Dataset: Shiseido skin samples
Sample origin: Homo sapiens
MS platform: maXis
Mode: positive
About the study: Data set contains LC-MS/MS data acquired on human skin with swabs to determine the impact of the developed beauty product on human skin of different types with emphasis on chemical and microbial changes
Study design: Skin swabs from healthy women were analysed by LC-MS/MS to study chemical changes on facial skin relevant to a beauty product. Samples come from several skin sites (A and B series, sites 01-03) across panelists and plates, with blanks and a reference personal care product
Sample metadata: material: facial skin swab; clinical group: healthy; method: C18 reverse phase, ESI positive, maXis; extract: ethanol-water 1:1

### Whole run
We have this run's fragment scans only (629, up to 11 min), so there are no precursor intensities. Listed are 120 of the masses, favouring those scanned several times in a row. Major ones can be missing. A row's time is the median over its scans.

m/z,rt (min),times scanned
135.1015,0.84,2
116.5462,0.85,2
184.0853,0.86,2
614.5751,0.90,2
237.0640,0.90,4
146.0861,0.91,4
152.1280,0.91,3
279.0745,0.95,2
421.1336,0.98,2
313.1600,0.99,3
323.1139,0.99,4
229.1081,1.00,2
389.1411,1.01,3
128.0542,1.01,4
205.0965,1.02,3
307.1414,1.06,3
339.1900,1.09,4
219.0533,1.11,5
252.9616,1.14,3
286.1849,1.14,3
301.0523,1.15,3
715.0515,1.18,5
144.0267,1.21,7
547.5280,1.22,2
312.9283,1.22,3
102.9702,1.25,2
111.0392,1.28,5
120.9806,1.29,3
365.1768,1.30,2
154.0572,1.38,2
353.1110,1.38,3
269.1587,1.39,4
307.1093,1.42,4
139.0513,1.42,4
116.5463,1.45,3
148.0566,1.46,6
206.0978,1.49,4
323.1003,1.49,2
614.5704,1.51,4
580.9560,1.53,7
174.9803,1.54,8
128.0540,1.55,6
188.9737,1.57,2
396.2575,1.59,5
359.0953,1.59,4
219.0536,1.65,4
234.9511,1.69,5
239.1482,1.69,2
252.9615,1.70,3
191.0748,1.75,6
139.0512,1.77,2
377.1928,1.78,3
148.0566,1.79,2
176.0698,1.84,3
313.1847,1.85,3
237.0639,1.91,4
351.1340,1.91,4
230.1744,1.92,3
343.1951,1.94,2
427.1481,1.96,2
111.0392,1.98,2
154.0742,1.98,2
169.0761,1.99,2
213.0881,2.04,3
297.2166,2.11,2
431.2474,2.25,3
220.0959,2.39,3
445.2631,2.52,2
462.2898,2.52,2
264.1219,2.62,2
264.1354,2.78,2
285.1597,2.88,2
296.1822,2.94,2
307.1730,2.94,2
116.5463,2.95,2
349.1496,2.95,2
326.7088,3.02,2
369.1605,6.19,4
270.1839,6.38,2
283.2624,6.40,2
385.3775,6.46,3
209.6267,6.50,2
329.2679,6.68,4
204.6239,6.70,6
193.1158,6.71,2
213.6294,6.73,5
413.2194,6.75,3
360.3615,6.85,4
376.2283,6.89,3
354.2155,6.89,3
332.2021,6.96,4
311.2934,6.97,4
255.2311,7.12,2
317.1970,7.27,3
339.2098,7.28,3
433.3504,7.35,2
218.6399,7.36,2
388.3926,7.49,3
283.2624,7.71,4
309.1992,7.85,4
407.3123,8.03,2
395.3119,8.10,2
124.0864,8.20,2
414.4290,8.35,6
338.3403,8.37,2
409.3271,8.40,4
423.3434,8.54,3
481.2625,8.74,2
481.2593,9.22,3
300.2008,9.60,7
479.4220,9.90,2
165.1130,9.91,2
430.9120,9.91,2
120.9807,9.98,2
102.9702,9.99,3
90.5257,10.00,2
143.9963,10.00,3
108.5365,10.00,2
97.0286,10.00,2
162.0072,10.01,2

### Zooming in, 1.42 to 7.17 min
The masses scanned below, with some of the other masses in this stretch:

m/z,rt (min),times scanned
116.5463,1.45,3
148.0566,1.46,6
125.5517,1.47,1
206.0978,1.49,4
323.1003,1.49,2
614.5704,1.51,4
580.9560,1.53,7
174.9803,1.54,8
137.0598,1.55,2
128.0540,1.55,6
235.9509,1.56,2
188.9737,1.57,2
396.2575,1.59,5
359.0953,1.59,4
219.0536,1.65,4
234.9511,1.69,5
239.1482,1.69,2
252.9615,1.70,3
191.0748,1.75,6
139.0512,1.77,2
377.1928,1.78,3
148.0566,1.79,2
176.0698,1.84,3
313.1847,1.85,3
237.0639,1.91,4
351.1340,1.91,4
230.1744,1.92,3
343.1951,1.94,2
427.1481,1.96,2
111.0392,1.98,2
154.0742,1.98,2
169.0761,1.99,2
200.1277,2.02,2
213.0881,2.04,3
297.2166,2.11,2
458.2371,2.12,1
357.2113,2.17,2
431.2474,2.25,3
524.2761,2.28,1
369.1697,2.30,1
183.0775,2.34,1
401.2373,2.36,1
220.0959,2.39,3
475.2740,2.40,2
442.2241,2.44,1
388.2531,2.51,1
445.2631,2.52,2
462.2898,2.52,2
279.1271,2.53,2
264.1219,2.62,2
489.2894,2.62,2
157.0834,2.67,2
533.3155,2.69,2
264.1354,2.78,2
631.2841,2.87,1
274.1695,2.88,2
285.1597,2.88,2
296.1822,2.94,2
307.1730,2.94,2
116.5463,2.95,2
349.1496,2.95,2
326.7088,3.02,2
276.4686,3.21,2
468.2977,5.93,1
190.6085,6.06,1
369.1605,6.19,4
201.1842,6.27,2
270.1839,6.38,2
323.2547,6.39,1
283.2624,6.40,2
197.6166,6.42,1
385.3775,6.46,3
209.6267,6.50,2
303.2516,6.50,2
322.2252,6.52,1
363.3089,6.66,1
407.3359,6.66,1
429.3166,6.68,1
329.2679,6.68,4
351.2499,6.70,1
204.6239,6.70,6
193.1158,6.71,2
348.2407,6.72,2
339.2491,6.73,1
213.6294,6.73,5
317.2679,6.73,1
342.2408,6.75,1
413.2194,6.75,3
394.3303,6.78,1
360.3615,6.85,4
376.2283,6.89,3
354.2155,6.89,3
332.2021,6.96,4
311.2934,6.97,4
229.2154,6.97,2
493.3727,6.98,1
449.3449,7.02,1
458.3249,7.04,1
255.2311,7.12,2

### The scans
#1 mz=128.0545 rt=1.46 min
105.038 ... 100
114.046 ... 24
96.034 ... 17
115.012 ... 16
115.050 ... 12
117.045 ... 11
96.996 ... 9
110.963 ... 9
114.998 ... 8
Best ion formula, uncertain: C6H10NS+. This scan alone may not settle the call. Much of the strong signal is not assigned to this ion.

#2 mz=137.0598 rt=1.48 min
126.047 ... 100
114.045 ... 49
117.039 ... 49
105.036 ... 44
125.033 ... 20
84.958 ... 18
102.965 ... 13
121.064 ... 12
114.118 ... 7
Ion formula C8H9O2+; adduct and structure open. This scan alone may not settle the call. Much of the strong signal is not assigned to this ion.

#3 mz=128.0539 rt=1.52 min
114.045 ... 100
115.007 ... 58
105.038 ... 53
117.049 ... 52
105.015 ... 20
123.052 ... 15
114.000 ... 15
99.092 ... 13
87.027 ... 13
Best ion formula, uncertain: C6H10NS+. This scan alone may not settle the call. Much of the strong signal is not assigned to this ion.

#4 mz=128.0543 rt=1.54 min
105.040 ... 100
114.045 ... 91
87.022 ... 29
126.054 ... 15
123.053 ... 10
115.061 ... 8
Best ion formula, uncertain: C6H10NS+. This scan alone may not settle the call. Much of the strong signal is not assigned to this ion.

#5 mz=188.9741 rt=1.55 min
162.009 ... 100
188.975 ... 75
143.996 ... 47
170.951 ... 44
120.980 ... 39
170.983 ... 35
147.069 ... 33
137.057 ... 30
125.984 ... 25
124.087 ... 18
Reads as inorganic or metal-containing ion. This scan alone may not settle the call. Confidence 0.78.

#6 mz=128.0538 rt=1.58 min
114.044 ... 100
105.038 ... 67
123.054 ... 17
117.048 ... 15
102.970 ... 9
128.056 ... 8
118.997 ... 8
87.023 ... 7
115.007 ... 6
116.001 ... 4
Ion formula C6H10NS+; adduct and structure open. This scan alone may not settle the call. Much of the strong signal is not assigned to this ion.

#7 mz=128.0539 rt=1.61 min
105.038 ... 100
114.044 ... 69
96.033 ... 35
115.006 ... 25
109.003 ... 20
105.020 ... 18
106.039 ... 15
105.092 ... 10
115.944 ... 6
Best ion formula, uncertain: C6H10NS+. This scan alone may not settle the call. Much of the strong signal is not assigned to this ion.

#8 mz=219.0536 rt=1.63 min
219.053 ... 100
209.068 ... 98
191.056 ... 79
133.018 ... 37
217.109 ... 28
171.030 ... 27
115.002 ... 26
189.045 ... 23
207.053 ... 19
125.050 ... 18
Likely calcium adduct ion: CaC7H15O5+. Confidence 0.92.

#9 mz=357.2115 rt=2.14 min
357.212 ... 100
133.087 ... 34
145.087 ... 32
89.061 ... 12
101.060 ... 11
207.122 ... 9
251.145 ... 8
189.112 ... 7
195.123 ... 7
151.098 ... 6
C15H33O9+; most likely C15H32O9 as [M+H]+. No structure assigned. Confidence 0.97.
Candidates for C15H32O9 [M+H]+, with the chance of each: 1,3-bis[2-[2-(2-hydroxyethoxy)ethoxy]ethoxy]propan-2-ol, OCCOCCOCCOCC(O)COCCOCCOCCO (8%); OCCOCCOCC(COCCOCCO)OCCOCCO (8%); OCCOCCOCCOCCOCCOCCOCC(O)CO (4%); none of these (80%)
Annotated peaks: 357.212 precursor; 207.122 C9H19O5+ (loss of C6H14O4); 195.123 C8H19O5+ (loss of C7H14O4); 189.112 C9H17O4+; 151.098 C6H15O4+; 145.087 C7H13O3+; 133.087 C6H13O3+; 101.060 C5H9O2+; 89.061 C4H9O2+

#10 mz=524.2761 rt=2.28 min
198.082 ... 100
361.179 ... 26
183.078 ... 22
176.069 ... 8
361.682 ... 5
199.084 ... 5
Tentative formulas, best first: C27H43NO7P+, score 0.11.

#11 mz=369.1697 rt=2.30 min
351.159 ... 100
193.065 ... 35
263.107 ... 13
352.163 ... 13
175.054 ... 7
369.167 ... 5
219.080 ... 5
Precursor loses H2O to 351.159. Tentative formulas, best first: C22H25O5+, score 0.88. Under C22H25O5+: fragments: 351.159 C22H23O4+, 263.107 C18H15O2+, 219.080 C16H11O+, 193.065 C14H9O+.

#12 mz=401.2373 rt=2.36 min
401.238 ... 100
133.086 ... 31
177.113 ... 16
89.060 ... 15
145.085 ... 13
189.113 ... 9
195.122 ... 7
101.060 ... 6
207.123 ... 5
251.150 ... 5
Level 3: related to the [M+H]+ ion of Nonaethylene glycol, OCCOCCOCCOCCOCCOCCOCCOCCOCCO, with -CH2 (-14.0157 Da). That gives C17H36O10 ([M+H]+). The link is tentative.
Annotated peaks: 401.238 precursor; 251.150 C11H23O6+ (loss of C6H14O4); 207.123 C9H19O5+ (loss of C8H18O5); 195.122 C8H19O5+; 177.113 C8H17O4+; 133.086 C6H13O3+; 89.060 C4H9O2+

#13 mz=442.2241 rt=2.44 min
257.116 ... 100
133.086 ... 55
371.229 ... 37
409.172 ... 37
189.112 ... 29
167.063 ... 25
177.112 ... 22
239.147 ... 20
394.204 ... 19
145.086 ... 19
Precursor loses C8H13NO5 to 239.147.

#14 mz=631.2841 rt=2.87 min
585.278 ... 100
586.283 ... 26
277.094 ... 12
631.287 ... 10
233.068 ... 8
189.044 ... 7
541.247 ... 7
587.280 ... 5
Precursor loses CH2O2 to 585.278. Tentative formulas, best first: C32H43N2O11+, score 0.18; C39H39N2O6+, score 0.13.

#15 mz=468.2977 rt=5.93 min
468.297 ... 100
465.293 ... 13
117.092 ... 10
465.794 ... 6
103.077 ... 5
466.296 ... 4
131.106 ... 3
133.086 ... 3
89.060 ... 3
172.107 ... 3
Low-mass fragments fit 103.077 C5H11O2+, 89.060 C4H9O2+.

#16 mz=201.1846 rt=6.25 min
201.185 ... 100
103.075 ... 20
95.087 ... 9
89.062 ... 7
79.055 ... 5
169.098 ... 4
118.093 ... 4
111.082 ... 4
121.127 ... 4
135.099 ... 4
Ion formula C12H25O2+; adduct and structure open. Confidence 0.92.
Candidates for C12H24O2 [M+H]+, with the chance of each: Methyl undecanoate, CCCCCCCCCCC(=O)OC (23%); Decyl acetate, CCCCCCCCCCOC(C)=O (17%); Dodecanoic acid, CCCCCCCCCCCC(=O)O (7%); none of these (53%)
Annotated peaks: 201.185 precursor; 103.075 C5H11O2+ (loss of C7H14); 95.087 C7H11+; 79.055 C6H7+

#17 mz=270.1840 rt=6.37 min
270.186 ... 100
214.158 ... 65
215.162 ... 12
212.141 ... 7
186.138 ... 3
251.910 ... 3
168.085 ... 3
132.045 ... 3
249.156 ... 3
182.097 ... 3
C18H24NO+; most likely C18H23NO as [M+H]+. No structure assigned. This scan alone may not settle the call. Confidence 0.89.
Annotated peaks: 270.186 precursor; 214.158 C15H20N+ (loss of C3H4O); 212.141 C15H18N+ (loss of C3H6O); 182.097 C13H12N+ (loss of C5H12O); 132.045 C8H6NO+ (loss of C10H18)

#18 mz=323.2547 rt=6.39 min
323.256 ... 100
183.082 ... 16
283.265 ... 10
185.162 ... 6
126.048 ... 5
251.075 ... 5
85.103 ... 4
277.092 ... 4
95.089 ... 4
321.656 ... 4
Low-mass fragments fit 85.103 C6H13+.

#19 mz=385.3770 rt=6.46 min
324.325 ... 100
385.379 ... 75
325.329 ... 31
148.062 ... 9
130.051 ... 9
C23H49N2O2+; most likely C23H48N2O2 as [M+H]+. No structure assigned. This scan alone may not settle the call. Confidence 0.71.
Candidates for C23H48N2O2 [M+H]+, with the chance of each: N,N-dimethyl-3-(octadecanoylamino)propan-1-amine oxide, CCCCCCCCCCCCCCCCCC(=O)NCCC[N+](C)(C)[O-] (31%); none of these (69%)
Annotated peaks: 385.379 precursor; 324.325 C21H42NO+ (loss of C2H7NO)

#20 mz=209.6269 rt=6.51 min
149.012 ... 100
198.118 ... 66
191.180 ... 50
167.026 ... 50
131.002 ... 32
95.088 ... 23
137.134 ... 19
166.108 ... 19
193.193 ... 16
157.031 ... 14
Not annotated.

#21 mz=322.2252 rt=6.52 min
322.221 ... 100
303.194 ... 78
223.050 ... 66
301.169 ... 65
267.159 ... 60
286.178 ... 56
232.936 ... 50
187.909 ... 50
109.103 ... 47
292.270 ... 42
Low-mass fragments fit 109.103 C8H13+.

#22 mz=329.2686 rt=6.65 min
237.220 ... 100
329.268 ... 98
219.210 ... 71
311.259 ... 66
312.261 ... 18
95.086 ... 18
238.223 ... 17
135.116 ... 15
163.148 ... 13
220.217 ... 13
Ion formula C19H37O4+; adduct and structure open. Confidence 1.00.
Annotated peaks: 329.268 precursor; 311.259 C19H35O3+ (loss of H2O); 237.220 C16H29O+ (loss of C3H8O3); 219.210 C16H27+; 163.148 C12H19+; 135.116 C10H15+; 95.086 C7H11+

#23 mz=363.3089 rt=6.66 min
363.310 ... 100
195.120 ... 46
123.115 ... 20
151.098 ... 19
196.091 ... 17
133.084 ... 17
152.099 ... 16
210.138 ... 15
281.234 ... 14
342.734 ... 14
Best ion formula, uncertain: C20H43O5+. Much of the strong signal is not assigned to this ion.

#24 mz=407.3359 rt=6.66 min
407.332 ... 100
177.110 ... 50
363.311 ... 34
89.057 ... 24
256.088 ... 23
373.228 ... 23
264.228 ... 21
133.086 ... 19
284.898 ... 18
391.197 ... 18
Ion formula C22H47O6+; adduct and structure open. This scan alone may not settle the call. Much of the strong signal is not assigned to this ion.

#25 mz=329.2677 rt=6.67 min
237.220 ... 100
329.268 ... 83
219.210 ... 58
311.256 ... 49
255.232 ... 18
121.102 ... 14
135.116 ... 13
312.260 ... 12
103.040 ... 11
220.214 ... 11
Ion formula C19H37O4+; adduct and structure open. Confidence 1.00.
Annotated peaks: 329.268 precursor; 311.256 C19H35O3+ (loss of H2O); 255.232 C16H31O2+ (loss of C3H6O2); 237.220 C16H29O+ (loss of C3H8O3); 219.210 C16H27+; 135.116 C10H15+; 121.102 C9H13+; 103.040 C4H7O3+

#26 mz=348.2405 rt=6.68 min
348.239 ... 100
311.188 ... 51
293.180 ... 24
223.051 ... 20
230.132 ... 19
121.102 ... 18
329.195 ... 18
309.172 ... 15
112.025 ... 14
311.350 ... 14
Not annotated.

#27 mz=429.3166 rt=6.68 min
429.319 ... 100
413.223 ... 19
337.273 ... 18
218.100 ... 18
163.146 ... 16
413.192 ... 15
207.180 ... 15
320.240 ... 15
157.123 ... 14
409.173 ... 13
Best ion formula, uncertain: C22H46NaO6+. Another ion of the same compound would help confirm this.

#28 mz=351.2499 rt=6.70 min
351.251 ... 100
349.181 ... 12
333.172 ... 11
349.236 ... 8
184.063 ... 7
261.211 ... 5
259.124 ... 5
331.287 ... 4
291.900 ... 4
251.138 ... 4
Ion formula C19H36NaO4+; adduct and structure open. Another ion of the same compound would help confirm this.

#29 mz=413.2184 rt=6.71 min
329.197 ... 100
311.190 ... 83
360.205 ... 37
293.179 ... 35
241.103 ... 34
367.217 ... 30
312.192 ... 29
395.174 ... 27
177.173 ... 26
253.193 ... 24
Tentative formulas, best first: C22H29N4O4+, score 0.14.

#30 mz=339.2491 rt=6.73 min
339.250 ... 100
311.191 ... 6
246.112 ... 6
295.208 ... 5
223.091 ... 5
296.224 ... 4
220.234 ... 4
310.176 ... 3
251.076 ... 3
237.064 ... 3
Ion formula C18H36NaO4+; adduct and structure open. Another ion of the same compound would help confirm this.

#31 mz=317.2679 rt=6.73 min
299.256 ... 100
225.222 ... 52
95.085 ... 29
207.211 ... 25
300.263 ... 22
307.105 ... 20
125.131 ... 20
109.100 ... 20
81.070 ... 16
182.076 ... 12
Likely the lipid MG 15:0 (C18H36O4, [M+H]+). Confidence 0.78.
Annotated peaks: 299.256 C18H35O3+ (loss of H2O); 225.222 C15H29O+ (loss of C3H8O3); 207.211 C15H27+; 125.131 C9H17+ (loss of C9H20O4); 109.100 C8H13+; 95.085 C7H11+; 81.070 C6H9+

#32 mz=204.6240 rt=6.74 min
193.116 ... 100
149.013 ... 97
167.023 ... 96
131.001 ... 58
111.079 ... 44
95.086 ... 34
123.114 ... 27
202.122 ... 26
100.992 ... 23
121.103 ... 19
No annotation.

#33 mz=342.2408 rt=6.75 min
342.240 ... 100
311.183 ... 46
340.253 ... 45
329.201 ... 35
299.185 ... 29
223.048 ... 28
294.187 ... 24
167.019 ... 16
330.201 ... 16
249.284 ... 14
Not annotated.

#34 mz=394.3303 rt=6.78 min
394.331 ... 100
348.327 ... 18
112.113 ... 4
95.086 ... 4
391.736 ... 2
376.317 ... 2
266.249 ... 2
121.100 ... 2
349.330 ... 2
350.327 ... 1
Best ion formula, uncertain: C24H44NO3+. Confidence 0.83.
Annotated peaks: 394.331 precursor; 376.317 C24H42NO2+ (loss of H2O); 348.327 C23H42NO+ (loss of CH2O2); 266.249 C17H32NO+ (loss of C7H12O2); 121.100 C9H13+; 112.113 C7H14N+; 95.086 C7H11+

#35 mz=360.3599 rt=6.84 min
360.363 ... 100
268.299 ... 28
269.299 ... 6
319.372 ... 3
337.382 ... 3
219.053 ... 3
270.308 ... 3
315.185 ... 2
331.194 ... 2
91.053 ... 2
[M]+ of C25H46N; a weak lead is Cetalkonium, CCCCCCCCCCCCCCCC[N+](C)(C)Cc1ccccc1 or something close to it. Confidence 0.60.
Candidates for C25H46N [M]+, with the chance of each: Cetalkonium, CCCCCCCCCCCCCCCC[N+](C)(C)Cc1ccccc1 (47%); none of these (53%)
Annotated peaks: 360.363 precursor; 268.299 C18H38N+ (loss of C7H8); 91.053 C7H7+

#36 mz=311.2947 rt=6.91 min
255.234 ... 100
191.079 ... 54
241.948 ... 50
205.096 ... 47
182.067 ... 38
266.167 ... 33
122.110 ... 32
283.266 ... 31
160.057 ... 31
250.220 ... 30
Best ion formula, uncertain: C20H39O2+.

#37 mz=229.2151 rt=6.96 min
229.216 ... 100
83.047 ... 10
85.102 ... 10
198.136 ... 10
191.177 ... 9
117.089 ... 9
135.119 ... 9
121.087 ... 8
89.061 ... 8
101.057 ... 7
C14H29O2+; most likely C14H28O2 as [M+H]+. No structure assigned.

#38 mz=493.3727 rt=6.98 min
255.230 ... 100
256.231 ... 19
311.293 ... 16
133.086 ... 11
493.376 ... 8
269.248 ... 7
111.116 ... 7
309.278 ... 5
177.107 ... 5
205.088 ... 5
[M+H]+ of C26H52O8; a weak lead is CCCCCCCCCCCCCC(=O)OCCOCCOCCOCCOCCOCCO or something close to it. Confidence 0.61. Class: Fatty Acyls. This scan alone may not settle the call.
Annotated peaks: 493.376 precursor; 311.293 C20H39O2+ (loss of C6H14O6); 269.248 C17H33O2+; 255.230 C16H31O2+; 205.088 C12H13O3+; 133.086 C6H13O3+; 111.116 C8H15+

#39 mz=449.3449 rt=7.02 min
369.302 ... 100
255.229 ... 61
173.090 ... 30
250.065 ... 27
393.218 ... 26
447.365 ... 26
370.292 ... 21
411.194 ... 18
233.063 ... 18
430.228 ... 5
Best ion formula, uncertain: C24H49O7+. Another ion of the same compound would help confirm this. Much of the strong signal is not assigned to this ion.

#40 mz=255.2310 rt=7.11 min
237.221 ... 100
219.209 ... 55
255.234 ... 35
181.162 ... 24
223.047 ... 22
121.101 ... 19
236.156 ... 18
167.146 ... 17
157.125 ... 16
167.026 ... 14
A weak lead: FA 16:1, C16H30O2, [M+H]+. Confidence 0.56.
Annotated peaks: 255.234 precursor; 237.221 C16H29O+ (loss of H2O); 219.209 C16H27+ (loss of 2 H2O); 121.101 C9H13+

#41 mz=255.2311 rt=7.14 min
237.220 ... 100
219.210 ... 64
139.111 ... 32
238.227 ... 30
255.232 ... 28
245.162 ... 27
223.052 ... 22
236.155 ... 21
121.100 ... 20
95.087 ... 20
Ion formula C16H31O2+; adduct and structure open. Confidence 0.98.
Candidates for C16H30O2 [M+H]+, with the chance of each: 5-hexadecanolide, CCCCCCCCCCCC1CCCC(=O)O1 (15%); none of these (85%)
Annotated peaks: 255.232 precursor; 237.220 C16H29O+ (loss of H2O); 219.210 C16H27+ (loss of 2 H2O); 139.111 C9H15O+ (loss of C7H16O); 121.100 C9H13+; 95.087 C7H11+ (loss of C9H20O2)

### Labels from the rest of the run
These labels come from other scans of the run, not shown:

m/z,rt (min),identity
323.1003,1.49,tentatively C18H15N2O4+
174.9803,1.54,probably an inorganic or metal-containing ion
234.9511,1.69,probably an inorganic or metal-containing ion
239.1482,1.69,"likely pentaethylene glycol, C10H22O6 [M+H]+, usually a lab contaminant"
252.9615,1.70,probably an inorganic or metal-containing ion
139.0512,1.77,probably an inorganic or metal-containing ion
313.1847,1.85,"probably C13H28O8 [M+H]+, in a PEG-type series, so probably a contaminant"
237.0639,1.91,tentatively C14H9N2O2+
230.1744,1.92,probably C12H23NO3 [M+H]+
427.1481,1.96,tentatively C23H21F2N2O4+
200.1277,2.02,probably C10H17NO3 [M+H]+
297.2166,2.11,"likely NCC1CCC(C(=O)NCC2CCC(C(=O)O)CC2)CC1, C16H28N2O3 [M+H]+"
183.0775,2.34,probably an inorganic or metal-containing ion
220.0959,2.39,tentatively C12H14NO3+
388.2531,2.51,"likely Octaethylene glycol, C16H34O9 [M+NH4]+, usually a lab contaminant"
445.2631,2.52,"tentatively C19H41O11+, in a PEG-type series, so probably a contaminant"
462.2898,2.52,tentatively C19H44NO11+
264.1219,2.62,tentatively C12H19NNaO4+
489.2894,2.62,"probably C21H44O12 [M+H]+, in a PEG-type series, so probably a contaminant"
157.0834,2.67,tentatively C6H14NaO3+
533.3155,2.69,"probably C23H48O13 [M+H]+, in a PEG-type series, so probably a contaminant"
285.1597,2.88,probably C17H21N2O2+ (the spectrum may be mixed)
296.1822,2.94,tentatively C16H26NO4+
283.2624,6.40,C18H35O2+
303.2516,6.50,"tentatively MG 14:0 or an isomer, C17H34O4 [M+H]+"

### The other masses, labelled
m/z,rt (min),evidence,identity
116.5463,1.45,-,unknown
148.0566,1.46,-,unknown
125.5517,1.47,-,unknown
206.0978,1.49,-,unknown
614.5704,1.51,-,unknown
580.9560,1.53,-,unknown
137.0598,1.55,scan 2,probably C8H9O2+ (the spectrum may be mixed)
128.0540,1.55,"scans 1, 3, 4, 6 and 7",tentatively C6H10NS+ (the spectrum may be mixed)
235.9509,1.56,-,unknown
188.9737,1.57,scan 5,probably an inorganic or metal-containing ion
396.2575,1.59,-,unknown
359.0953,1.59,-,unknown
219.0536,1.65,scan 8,probably a calcium adduct ion
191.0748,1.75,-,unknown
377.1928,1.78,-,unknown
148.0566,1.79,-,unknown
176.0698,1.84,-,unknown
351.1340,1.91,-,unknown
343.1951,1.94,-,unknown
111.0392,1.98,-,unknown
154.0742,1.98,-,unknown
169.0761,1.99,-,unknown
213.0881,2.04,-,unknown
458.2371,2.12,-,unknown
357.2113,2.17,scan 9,"probably C15H32O9 [M+H]+, in a PEG-type series, so probably a contaminant"
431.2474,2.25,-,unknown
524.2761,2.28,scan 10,unknown
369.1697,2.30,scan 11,unknown
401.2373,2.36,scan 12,"probably C17H36O10 [M+H]+, in a PEG-type series, so probably a contaminant"
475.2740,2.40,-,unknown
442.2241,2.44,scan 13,unknown
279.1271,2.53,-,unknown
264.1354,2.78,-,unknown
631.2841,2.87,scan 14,unknown
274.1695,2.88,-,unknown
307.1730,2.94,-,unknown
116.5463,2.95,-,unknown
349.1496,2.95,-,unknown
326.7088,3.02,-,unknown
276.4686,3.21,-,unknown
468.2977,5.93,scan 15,unknown
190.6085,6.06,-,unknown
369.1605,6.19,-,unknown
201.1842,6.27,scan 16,C12H25O2+
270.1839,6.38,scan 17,probably C18H23NO [M+H]+
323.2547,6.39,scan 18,unknown
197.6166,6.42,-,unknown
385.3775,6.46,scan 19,probably C23H48N2O2 [M+H]+
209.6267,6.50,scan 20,unknown
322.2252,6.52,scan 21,unknown
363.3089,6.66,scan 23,tentatively C20H43O5+ (the spectrum may be mixed)
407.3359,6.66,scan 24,probably C22H47O6+ (the spectrum may be mixed)
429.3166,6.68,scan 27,tentatively C22H46NaO6+
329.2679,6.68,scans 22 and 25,C19H37O4+
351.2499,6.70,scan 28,probably C19H36NaO4+
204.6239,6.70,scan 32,unknown
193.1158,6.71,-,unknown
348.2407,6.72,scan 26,unknown
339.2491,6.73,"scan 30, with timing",probably [M+Na]+ of the molecule that gives 317.2679 (likely MG 15:0)
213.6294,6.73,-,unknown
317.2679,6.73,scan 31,"likely MG 15:0, C18H36O4 [M+H]+"
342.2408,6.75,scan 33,unknown
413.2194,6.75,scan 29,unknown
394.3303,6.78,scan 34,tentatively C24H44NO3+
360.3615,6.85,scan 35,"tentatively Cetalkonium or an isomer, C25H46N [M]+, usually a lab contaminant"
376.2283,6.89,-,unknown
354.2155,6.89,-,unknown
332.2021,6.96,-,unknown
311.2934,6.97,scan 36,tentatively C20H39O2+
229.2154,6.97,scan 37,probably C14H28O2 [M+H]+
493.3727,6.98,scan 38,"tentatively CCCCCCCCCCCCCC(=O)OCCOCCOCCOCCOCCOCCO or an isomer, C26H52O8 [M+H]+, usually a lab contaminant"
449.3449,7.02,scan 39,tentatively C24H49O7+ (the spectrum may be mixed)
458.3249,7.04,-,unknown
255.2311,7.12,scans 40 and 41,"tentatively FA 16:1, C16H30O2 [M+H]+"

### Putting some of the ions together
- At 6.73 min, 2 masses probably come from one molecule, likely MG 15:0 (C18H36O4): 317.2679 [M+H]+ and 339.2491 [M+Na]+.